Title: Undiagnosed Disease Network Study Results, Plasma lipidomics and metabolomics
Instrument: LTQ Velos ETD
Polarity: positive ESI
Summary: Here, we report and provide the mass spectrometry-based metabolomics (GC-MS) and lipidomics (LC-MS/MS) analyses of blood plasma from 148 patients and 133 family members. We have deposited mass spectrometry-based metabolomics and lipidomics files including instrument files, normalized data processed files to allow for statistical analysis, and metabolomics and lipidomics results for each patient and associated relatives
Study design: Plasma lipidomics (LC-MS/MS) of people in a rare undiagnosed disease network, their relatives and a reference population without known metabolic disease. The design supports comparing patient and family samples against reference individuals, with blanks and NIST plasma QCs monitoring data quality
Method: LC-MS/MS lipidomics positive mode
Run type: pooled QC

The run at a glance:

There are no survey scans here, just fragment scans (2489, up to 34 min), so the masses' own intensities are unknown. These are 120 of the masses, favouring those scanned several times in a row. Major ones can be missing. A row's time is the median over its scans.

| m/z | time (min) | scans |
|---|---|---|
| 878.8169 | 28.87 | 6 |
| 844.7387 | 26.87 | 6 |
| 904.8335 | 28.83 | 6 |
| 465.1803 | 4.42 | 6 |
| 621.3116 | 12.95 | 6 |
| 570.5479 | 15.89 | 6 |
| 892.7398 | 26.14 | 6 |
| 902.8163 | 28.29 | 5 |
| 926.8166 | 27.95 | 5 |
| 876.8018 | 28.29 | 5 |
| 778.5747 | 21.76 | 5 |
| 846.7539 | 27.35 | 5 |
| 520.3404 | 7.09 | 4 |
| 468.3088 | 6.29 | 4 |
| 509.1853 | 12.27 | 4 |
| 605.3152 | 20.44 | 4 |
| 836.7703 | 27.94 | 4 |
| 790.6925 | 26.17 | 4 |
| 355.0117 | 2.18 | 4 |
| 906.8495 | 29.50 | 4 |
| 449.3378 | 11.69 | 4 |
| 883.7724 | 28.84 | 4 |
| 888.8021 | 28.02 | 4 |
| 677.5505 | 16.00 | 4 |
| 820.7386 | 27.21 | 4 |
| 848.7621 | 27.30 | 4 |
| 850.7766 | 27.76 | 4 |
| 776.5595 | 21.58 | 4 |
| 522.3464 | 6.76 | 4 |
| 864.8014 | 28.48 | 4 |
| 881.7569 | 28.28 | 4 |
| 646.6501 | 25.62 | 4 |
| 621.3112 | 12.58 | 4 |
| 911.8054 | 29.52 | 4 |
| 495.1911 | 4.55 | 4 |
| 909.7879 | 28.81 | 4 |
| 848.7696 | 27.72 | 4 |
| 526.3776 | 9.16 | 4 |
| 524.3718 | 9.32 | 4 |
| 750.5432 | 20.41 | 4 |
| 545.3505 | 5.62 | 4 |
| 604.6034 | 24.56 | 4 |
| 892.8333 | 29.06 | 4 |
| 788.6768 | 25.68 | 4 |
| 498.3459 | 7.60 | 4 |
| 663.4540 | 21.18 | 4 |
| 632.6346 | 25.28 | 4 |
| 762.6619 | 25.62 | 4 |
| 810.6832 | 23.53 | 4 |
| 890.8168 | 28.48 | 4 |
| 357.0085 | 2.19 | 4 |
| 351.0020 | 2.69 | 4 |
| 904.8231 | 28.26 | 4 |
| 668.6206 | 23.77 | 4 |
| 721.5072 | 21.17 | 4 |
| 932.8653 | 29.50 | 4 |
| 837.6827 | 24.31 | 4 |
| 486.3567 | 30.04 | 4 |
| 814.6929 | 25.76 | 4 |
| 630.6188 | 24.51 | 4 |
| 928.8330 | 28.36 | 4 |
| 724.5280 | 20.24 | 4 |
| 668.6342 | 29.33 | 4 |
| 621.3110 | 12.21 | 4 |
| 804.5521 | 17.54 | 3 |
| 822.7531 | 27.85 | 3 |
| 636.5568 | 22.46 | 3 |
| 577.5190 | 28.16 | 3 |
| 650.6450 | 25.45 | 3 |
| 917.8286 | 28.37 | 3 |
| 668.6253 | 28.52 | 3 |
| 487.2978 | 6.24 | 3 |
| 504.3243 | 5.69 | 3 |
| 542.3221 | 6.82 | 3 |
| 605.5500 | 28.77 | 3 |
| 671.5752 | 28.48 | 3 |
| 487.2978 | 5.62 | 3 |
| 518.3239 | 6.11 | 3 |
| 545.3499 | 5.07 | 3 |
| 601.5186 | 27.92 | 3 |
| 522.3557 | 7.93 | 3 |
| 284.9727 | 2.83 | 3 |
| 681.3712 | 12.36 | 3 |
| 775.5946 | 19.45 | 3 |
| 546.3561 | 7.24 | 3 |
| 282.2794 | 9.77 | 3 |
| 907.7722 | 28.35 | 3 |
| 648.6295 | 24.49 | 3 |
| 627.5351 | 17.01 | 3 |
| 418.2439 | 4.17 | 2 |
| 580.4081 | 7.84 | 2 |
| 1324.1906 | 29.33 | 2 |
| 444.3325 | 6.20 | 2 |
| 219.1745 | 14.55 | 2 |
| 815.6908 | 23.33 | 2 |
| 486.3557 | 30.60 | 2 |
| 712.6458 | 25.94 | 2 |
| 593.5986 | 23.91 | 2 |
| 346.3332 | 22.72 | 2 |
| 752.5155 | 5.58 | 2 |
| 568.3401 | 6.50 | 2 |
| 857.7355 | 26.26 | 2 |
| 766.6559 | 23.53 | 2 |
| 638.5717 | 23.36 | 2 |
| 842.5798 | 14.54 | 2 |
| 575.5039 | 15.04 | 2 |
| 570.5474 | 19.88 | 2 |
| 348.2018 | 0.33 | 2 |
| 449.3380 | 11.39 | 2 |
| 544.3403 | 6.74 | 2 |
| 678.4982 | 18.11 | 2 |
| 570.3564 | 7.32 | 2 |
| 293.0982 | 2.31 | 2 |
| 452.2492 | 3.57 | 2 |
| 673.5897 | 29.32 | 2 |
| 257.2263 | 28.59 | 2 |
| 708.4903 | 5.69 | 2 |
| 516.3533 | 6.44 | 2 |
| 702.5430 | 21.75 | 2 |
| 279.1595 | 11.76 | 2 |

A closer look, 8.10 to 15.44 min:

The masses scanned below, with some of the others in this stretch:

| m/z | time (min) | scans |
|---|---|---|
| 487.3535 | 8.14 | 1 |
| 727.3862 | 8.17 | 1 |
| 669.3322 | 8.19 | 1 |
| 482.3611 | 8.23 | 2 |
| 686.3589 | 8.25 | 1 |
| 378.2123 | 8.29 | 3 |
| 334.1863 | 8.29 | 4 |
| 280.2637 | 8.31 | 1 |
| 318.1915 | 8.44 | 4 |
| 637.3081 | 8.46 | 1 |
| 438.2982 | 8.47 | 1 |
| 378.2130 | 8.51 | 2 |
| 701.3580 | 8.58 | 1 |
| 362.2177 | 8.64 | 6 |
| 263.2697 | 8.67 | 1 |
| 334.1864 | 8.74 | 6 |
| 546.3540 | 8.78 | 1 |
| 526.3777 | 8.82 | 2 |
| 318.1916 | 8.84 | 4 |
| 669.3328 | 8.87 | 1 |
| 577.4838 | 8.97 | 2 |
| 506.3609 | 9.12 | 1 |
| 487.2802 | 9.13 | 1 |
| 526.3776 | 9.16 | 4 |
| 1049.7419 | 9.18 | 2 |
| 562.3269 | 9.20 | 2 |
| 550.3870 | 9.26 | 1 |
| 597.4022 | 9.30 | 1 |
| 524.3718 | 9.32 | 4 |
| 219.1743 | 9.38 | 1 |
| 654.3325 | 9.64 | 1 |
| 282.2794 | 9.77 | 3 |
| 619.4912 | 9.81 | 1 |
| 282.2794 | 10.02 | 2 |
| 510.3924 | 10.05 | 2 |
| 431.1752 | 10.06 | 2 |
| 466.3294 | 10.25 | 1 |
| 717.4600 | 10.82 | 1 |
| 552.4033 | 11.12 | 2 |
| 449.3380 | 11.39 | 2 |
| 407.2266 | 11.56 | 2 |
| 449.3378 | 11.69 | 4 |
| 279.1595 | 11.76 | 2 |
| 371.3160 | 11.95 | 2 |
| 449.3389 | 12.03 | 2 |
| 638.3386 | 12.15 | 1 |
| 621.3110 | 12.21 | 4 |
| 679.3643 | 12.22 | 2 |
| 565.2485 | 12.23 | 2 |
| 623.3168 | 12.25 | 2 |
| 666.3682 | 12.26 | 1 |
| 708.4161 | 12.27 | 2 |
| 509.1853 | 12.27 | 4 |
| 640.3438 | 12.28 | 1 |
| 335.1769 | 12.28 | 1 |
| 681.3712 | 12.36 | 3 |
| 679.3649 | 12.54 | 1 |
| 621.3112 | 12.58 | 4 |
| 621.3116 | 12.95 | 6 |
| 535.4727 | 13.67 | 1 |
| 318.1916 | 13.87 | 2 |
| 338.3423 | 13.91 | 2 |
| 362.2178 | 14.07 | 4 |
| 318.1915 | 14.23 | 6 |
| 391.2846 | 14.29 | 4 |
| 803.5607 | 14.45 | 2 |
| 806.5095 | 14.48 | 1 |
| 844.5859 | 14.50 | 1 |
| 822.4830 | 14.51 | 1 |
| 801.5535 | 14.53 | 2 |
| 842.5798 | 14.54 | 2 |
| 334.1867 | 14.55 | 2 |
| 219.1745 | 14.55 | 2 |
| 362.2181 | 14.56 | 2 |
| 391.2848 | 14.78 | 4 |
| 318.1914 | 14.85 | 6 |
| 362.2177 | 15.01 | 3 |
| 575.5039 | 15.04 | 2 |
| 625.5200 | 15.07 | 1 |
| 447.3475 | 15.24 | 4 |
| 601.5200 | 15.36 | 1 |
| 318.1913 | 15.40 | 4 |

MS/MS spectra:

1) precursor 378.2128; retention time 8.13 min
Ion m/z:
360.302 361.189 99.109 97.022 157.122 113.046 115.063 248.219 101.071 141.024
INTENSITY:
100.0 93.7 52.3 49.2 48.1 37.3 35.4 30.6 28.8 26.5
Fragments with one fitting formula: 101.071 C4H9N2O+.

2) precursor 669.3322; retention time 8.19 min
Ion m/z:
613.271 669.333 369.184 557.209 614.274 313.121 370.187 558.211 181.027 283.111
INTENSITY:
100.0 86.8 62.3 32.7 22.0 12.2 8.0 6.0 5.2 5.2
Formula only (level 4): ion C36H42FN8O4+; adduct uncertain.
Peak formulas, by exact mass: 557.209 C28H26FN8O4+; 613.271 C32H34FN8O4+ loss of C4H8; 669.333 C36H42FN8O4+ (precursor)

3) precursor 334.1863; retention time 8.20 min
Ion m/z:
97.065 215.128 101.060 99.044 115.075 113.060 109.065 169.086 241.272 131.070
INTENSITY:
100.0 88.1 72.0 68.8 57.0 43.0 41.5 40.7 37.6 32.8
Tentative composition C15H28NO7+. This spectrum alone may not be enough to confirm it. (p = 0.82).
Peak formulas, by exact mass: 97.065 C6H9O+; 99.044 C5H7O2+; 101.060 C5H9O2+; 109.065 C7H9O+; 113.060 C6H9O2+; 115.075 C6H11O2+; 131.070 C6H11O3+; 169.086 C9H13O3+; 215.128 C11H19O4+

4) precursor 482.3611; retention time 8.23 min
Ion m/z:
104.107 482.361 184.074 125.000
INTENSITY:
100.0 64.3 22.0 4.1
Likely the lipid LPC O-16:0 (C24H52NO6P, [M+H]+). (p = 0.84).
Peak formulas, by exact mass: 104.107 C5H14NO+; 125.000 C2H6O4P+; 184.074 C5H15NO4P+; 482.361 C24H53NO6P+ (precursor)

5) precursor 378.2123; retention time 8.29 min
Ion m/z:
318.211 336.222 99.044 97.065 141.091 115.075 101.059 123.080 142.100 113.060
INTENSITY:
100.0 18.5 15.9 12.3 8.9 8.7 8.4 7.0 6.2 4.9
Fragments with one fitting formula: 141.091 C8H13O2+, 123.080 C8H11O+, 99.044 C5H7O2+, 97.065 C6H9O+.

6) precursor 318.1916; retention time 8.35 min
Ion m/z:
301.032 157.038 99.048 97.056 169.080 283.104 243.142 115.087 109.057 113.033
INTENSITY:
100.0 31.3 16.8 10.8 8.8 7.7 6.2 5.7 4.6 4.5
Composition C15H28NO6+; not identified further. This scan alone may not settle the call. Some main peaks are unassigned, so the spectrum may be mixed.

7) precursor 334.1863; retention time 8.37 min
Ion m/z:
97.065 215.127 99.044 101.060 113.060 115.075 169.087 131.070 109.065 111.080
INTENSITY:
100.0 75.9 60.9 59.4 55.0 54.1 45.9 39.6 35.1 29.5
Tentative composition C15H28NO7+. This spectrum alone may not be enough to confirm it. (p = 0.80).
Peak formulas, by exact mass: 97.065 C6H9O+; 99.044 C5H7O2+; 101.060 C5H9O2+; 109.065 C7H9O+; 111.080 C7H11O+; 113.060 C6H9O2+; 115.075 C6H11O2+; 131.070 C6H11O3+; 169.087 C9H13O3+; 215.127 C11H19O4+

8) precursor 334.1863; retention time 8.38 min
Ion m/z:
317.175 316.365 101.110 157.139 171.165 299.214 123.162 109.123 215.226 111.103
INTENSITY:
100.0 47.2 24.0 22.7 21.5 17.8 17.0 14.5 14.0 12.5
No confident match or formula.

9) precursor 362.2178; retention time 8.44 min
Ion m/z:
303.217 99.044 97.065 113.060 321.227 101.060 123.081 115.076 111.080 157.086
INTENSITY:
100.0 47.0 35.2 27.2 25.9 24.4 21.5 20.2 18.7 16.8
C17H32NO7+; most likely C17H28O7 as [M+NH4]+. No structure assigned. This scan alone may not settle the call. (p = 0.75).
Peak formulas, by exact mass: 97.065 C6H9O+; 99.044 C5H7O2+; 101.060 C5H9O2+; 111.080 C7H11O+; 113.060 C6H9O2+; 115.076 C6H11O2+; 123.081 C8H11O+; 157.086 C8H13O3+; 303.217 C16H31O5+ loss of CHNO2

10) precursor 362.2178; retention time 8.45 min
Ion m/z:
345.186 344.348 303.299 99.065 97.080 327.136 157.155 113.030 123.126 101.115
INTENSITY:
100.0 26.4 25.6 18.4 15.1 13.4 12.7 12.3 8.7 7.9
Composition C17H32NO7+; not identified further. This scan alone may not settle the call.

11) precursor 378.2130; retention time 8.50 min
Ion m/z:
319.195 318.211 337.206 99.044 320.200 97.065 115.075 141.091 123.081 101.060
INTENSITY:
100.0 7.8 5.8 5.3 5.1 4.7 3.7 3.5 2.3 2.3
Tentative composition C17H32NO8+. This scan alone may not settle the call. Some main peaks are unassigned, so the spectrum may be mixed.

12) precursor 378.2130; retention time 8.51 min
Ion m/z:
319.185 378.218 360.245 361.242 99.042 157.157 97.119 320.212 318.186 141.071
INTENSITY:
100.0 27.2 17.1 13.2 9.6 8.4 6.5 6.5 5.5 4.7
Tentative composition C17H32NO8+. This scan alone may not settle the call. Some main peaks are unassigned, so the spectrum may be mixed.

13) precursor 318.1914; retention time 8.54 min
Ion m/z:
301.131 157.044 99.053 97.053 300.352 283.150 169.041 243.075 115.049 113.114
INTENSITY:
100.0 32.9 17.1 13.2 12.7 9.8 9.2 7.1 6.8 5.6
Composition C15H28NO6+; not identified further. This scan alone may not settle the call. Some main peaks are unassigned, so the spectrum may be mixed.

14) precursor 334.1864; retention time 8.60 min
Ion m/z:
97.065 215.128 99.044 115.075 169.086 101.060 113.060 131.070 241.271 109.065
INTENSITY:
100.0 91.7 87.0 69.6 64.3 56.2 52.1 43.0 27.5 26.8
Tentative composition C15H28NO7+. This spectrum alone may not be enough to confirm it. (p = 0.79).
Peak formulas, by exact mass: 97.065 C6H9O+; 99.044 C5H7O2+; 101.060 C5H9O2+; 109.065 C7H9O+; 113.060 C6H9O2+; 115.075 C6H11O2+; 131.070 C6H11O3+; 169.086 C9H13O3+; 215.128 C11H19O4+

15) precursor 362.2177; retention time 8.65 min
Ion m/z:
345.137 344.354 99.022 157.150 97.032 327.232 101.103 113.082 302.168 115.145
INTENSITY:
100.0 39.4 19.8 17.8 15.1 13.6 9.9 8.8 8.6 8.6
Composition C17H32NO7+; not identified further. This scan alone may not settle the call.

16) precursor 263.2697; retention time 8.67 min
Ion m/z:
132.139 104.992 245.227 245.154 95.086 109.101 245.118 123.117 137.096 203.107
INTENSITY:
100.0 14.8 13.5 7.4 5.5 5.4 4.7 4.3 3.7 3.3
Tentative composition C14H35N2O2+. (p = 0.74).
Peak formulas, by exact mass: 95.086 C7H11+; 109.101 C8H13+; 123.117 C9H15+; 132.139 C7H18NO+

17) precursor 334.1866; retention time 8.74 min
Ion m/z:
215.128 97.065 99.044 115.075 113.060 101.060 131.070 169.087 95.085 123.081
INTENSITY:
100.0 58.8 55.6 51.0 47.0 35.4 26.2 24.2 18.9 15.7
Tentative composition C15H28NO7+. This spectrum alone may not be enough to confirm it. (p = 0.79).
Peak formulas, by exact mass: 95.085 C7H11+; 97.065 C6H9O+; 99.044 C5H7O2+; 101.060 C5H9O2+; 113.060 C6H9O2+; 115.075 C6H11O2+; 123.081 C8H11O+; 131.070 C6H11O3+; 169.087 C9H13O3+; 215.128 C11H19O4+

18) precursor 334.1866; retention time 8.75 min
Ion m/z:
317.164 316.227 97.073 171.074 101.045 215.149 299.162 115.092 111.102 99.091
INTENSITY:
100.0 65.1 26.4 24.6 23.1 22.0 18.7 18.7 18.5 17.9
Fragments with one fitting formula: 99.091 C5H11N2+.

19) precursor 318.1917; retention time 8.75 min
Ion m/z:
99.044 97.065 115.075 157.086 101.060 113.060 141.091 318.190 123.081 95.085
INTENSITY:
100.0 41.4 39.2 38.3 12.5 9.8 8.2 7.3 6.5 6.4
C15H28NO6+; most likely C15H24O6 as [M+NH4]+. No structure assigned. (p = 0.88).
Possible structures for C15H24O6 [M+NH4]+ (probability): CC=COC1C(C2COC(C)(C)O2)OC2OC(C)(C)OC21 0.11; other 0.89
Peak formulas, by exact mass: 95.085 C7H11+; 97.065 C6H9O+; 99.044 C5H7O2+; 101.060 C5H9O2+; 113.060 C6H9O2+; 115.075 C6H11O2+; 123.081 C8H11O+; 141.091 C8H13O2+; 157.086 C8H13O3+; 318.190 C15H28NO6+ (precursor)

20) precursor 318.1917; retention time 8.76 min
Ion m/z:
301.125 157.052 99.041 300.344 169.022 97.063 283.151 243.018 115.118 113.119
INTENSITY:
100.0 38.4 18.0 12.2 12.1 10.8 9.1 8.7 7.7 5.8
Composition C15H28NO6+; not identified further. This scan alone may not settle the call. Some main peaks are unassigned, so the spectrum may be mixed.

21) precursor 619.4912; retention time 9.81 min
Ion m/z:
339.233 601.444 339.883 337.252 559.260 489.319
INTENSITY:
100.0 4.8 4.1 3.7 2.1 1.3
Ranked ion formulas (unconfirmed): C38H67O6+, score 0.10.

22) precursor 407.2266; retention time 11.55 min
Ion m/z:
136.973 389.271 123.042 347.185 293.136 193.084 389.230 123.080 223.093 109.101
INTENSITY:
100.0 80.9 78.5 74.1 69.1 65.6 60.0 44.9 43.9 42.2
Fragments with one fitting formula: 123.080 C8H11O+, 109.101 C8H13+.

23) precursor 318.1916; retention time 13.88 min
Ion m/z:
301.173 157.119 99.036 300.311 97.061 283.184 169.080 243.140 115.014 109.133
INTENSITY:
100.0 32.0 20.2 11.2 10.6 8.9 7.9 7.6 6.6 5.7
Composition C15H28NO6+; not identified further. This scan alone may not settle the call. Some main peaks are unassigned, so the spectrum may be mixed.

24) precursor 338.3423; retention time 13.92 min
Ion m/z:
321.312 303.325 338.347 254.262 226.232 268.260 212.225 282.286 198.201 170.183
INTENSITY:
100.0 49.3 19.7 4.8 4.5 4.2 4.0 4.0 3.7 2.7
Tentative composition C22H44NO+. This scan alone may not settle the call.

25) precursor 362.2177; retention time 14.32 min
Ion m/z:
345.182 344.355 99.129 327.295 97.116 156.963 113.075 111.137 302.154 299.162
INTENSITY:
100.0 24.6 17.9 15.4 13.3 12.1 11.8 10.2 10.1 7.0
Composition C17H32NO7+; not identified further. This scan alone may not settle the call.

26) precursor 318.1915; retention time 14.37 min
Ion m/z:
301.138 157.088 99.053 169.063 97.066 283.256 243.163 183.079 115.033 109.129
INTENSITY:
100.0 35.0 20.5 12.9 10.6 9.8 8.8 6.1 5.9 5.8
Composition C15H28NO6+; not identified further. This scan alone may not settle the call. Some main peaks are unassigned, so the spectrum may be mixed.

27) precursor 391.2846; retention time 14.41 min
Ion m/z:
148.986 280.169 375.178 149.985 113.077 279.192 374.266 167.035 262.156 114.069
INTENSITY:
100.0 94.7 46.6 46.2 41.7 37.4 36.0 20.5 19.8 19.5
Tentative composition C24H39O4+. Some main peaks are unassigned, so the spectrum may be mixed.

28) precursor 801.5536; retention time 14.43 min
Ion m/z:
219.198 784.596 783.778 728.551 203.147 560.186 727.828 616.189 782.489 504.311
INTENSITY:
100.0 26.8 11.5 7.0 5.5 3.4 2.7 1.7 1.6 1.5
C48H73N4O6+; most likely C48H69N3O6 as [M+NH4]+. No structure assigned. This ion alone may not settle the call. (p = 0.75).
Peak formulas, by exact mass: 219.198 C15H25N+•

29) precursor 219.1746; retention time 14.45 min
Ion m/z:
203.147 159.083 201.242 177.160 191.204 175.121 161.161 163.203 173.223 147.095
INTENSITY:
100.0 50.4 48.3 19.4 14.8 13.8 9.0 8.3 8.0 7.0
Tentative composition C15H23O+. This scan alone may not settle the call.

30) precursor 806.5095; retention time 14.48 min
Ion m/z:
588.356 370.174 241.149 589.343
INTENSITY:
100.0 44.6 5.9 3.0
Comes out with scan 28, and together they fit one molecule, C48H69N3O6, as [M+NH4]+ there and [M+Na]+ here. That would make the ion C48H69N3NaO6+.
Peak formulas, by exact mass: 370.174 C18H25N3NaO4+; 588.356 C37H47N3NaO2+

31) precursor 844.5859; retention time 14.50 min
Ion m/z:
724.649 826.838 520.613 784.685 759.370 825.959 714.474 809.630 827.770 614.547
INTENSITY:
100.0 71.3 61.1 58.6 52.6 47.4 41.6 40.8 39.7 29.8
Tentative composition C49H83NO8P+. This scan alone may not settle the call.

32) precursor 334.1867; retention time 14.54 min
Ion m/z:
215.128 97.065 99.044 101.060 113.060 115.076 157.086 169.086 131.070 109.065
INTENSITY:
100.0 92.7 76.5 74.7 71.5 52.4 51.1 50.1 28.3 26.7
Tentative composition C15H28NO7+. This spectrum alone may not be enough to confirm it. (p = 0.79).
Peak formulas, by exact mass: 97.065 C6H9O+; 99.044 C5H7O2+; 101.060 C5H9O2+; 109.065 C7H9O+; 113.060 C6H9O2+; 115.076 C6H11O2+; 131.070 C6H11O3+; 157.086 C8H13O3+; 169.086 C9H13O3+; 215.128 C11H19O4+

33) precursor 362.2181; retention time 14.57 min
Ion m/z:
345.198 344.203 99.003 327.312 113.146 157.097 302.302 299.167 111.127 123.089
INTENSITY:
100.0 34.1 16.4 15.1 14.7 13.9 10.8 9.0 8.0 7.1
Composition C17H32NO7+; not identified further. This scan alone may not settle the call.

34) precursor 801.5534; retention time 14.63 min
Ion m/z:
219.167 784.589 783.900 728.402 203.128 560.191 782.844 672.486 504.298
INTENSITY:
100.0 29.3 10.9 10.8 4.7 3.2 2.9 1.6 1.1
Tentative composition C48H73N4O6+. This scan alone may not settle the call. Some main peaks are unassigned, so the spectrum may be mixed.

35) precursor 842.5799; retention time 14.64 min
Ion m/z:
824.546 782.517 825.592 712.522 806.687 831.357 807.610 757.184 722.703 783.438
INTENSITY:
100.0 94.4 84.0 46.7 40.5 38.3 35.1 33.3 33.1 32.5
Tentative composition C50H76N5O6+. This ion alone may not settle the call.

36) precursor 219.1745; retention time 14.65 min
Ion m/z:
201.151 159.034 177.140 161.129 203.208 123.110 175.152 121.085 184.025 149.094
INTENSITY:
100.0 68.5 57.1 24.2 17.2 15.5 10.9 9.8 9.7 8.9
Tentative composition C15H23O+. This scan alone may not settle the call. Some main peaks are unassigned, so the spectrum may be mixed.

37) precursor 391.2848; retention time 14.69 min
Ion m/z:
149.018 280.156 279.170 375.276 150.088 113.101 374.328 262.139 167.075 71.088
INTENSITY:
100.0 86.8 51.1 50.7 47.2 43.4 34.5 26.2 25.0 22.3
Tentative composition C24H39O4+. Some main peaks are unassigned, so the spectrum may be mixed.

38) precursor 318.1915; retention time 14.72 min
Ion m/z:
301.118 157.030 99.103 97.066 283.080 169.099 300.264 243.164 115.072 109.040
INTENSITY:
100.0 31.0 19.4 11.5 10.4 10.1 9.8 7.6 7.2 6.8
Composition C15H28NO6+; not identified further. This scan alone may not settle the call. Some main peaks are unassigned, so the spectrum may be mixed.

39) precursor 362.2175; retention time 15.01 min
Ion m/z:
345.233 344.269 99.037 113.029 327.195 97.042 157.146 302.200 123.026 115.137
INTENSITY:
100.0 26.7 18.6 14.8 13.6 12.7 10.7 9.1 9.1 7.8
Composition C17H32NO7+; not identified further. This scan alone may not settle the call.

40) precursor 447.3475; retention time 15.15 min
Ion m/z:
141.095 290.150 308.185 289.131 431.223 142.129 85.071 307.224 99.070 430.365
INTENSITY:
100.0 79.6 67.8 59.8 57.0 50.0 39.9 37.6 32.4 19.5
Tentative composition C28H47O4+. This scan alone may not settle the call. Some main peaks are unassigned, so the spectrum may be mixed.

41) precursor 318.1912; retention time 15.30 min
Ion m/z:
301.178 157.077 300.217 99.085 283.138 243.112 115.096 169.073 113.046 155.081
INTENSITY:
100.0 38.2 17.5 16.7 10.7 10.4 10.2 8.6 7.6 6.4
Composition C15H28NO6+; not identified further. This scan alone may not settle the call. Some main peaks are unassigned, so the spectrum may be mixed.

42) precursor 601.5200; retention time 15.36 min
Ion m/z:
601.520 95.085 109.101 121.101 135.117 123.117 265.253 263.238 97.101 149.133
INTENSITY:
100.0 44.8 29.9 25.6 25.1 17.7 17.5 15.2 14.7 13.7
C39H69O4+; most likely C39H70O5 as [M+H-H2O]+. No structure assigned. (p = 0.84).
Peak formulas, by exact mass: 95.085 C7H11+; 97.101 C7H13+; 109.101 C8H13+; 121.101 C9H13+; 123.117 C9H15+; 135.117 C10H15+; 149.133 C11H17+; 263.238 C18H31O+; 265.253 C18H33O+; 601.520 C39H69O4+ (precursor)

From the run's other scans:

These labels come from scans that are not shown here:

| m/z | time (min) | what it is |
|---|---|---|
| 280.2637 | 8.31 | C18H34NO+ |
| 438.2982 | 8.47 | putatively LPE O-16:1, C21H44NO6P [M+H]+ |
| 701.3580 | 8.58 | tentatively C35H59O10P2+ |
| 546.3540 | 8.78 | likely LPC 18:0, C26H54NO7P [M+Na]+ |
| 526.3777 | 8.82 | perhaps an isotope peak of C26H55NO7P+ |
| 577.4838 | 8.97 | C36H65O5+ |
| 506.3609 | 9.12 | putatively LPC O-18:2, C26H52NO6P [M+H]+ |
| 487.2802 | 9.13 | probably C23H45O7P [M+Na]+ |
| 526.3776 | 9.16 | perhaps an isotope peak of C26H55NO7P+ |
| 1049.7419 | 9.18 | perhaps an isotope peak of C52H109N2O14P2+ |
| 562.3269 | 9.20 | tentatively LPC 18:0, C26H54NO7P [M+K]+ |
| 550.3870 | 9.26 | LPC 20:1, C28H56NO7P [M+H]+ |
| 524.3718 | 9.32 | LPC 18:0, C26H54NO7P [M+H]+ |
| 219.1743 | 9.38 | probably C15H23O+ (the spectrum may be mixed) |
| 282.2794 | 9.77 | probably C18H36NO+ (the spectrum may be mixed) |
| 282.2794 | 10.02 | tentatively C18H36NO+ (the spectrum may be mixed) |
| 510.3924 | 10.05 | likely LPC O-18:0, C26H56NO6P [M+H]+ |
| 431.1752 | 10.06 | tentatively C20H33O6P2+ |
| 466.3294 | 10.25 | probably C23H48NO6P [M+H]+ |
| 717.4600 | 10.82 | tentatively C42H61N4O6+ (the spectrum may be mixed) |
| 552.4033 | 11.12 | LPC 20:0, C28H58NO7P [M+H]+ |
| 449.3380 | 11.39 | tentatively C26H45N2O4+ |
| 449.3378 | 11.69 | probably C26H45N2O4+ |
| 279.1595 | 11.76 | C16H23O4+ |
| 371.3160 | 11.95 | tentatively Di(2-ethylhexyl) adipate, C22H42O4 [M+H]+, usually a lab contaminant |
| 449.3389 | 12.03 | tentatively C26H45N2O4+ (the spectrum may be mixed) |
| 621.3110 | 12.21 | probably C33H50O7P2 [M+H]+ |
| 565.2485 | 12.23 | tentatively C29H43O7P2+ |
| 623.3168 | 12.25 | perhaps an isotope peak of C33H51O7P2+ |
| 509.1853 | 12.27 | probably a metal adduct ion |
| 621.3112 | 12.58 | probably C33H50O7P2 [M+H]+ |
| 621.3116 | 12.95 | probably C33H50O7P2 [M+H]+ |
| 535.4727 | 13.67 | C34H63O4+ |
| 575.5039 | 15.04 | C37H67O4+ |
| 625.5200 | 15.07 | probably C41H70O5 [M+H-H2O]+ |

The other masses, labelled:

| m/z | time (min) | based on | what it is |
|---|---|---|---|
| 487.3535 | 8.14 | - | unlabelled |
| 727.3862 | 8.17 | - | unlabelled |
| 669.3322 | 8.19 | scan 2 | C36H42FN8O4+ |
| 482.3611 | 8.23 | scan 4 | likely LPC O-16:0, C24H52NO6P [M+H]+ |
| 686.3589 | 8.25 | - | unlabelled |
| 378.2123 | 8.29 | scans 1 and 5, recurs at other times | unlabelled (perhaps background, or a peak's tail) |
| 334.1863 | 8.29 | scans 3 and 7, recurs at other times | tentatively C15H28NO7+ (perhaps background, or a peak's tail) |
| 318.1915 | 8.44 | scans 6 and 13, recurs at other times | probably C15H28NO6+ (the spectrum may be mixed) (perhaps background, or a peak's tail) |
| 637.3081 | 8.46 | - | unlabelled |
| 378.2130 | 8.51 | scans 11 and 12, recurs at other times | tentatively C17H32NO8+ (the spectrum may be mixed) (perhaps background, or a peak's tail) |
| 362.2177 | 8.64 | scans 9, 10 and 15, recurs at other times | probably C17H28O7 [M+NH4]+ (perhaps background, or a peak's tail) |
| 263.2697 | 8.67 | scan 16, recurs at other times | tentatively C14H35N2O2+ (perhaps background, or a peak's tail) |
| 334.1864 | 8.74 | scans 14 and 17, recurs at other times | tentatively C15H28NO7+ (perhaps background, or a peak's tail) |
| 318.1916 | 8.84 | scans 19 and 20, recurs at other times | probably C15H24O6 [M+NH4]+ (perhaps background, or a peak's tail) |
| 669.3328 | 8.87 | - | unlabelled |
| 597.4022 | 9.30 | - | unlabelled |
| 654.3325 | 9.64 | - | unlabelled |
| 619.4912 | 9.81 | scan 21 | unlabelled |
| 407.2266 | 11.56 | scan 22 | unlabelled |
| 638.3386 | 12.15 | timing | probably [M+NH4]+ of the molecule that gives 621.3110 (C33H50O7P2) |
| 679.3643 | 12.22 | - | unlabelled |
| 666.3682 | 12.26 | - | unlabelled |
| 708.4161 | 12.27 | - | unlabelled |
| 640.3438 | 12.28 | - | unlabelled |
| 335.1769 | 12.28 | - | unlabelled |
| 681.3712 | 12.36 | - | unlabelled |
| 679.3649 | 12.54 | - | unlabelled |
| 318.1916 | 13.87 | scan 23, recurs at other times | probably C15H28NO6+ (the spectrum may be mixed) (perhaps background, or a peak's tail) |
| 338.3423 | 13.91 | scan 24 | tentatively C22H44NO+ |
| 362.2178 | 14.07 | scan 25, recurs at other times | probably C17H32NO7+ (perhaps background, or a peak's tail) |
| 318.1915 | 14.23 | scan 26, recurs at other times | probably C15H28NO6+ (the spectrum may be mixed) (perhaps background, or a peak's tail) |
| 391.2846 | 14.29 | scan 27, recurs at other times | tentatively C24H39O4+ (the spectrum may be mixed) (perhaps background, or a peak's tail) |
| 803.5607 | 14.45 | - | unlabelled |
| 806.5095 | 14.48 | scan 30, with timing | probably [M+Na]+ of the molecule that gives 801.5535 (C48H69N3O6) |
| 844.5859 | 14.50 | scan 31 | tentatively C49H83NO8P+ |
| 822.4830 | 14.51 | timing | probably [M+K]+ of the molecule that gives 801.5535 (C48H69N3O6) |
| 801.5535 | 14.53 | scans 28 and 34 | probably C48H69N3O6 [M+NH4]+ |
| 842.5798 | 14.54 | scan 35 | tentatively C50H76N5O6+ |
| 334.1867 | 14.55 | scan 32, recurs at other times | tentatively C15H28NO7+ (perhaps background, or a peak's tail) |
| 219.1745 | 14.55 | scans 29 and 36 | tentatively C15H23O+ |
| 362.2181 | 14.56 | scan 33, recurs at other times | probably C17H32NO7+ (perhaps background, or a peak's tail) |
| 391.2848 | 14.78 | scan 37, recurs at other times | tentatively C24H39O4+ (the spectrum may be mixed) (perhaps background, or a peak's tail) |
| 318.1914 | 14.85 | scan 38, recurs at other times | probably C15H28NO6+ (the spectrum may be mixed) (perhaps background, or a peak's tail) |
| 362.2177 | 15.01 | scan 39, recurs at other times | probably C17H32NO7+ (perhaps background, or a peak's tail) |
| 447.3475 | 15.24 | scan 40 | tentatively C28H47O4+ (the spectrum may be mixed) |
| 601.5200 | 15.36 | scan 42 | probably C39H70O5 [M+H-H2O]+ |
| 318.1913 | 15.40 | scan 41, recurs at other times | probably C15H28NO6+ (the spectrum may be mixed) (perhaps background, or a peak's tail) |

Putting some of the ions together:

- At 12.21 min, 2 masses probably come from one molecule, C33H50O7P2: 621.3110 [M+H]+ and 638.3386 [M+NH4]+.
- At 14.53 min, 3 masses probably come from one molecule, C48H69N3O6: 801.5535 [M+NH4]+, 806.5095 [M+Na]+ and 822.4830 [M+K]+.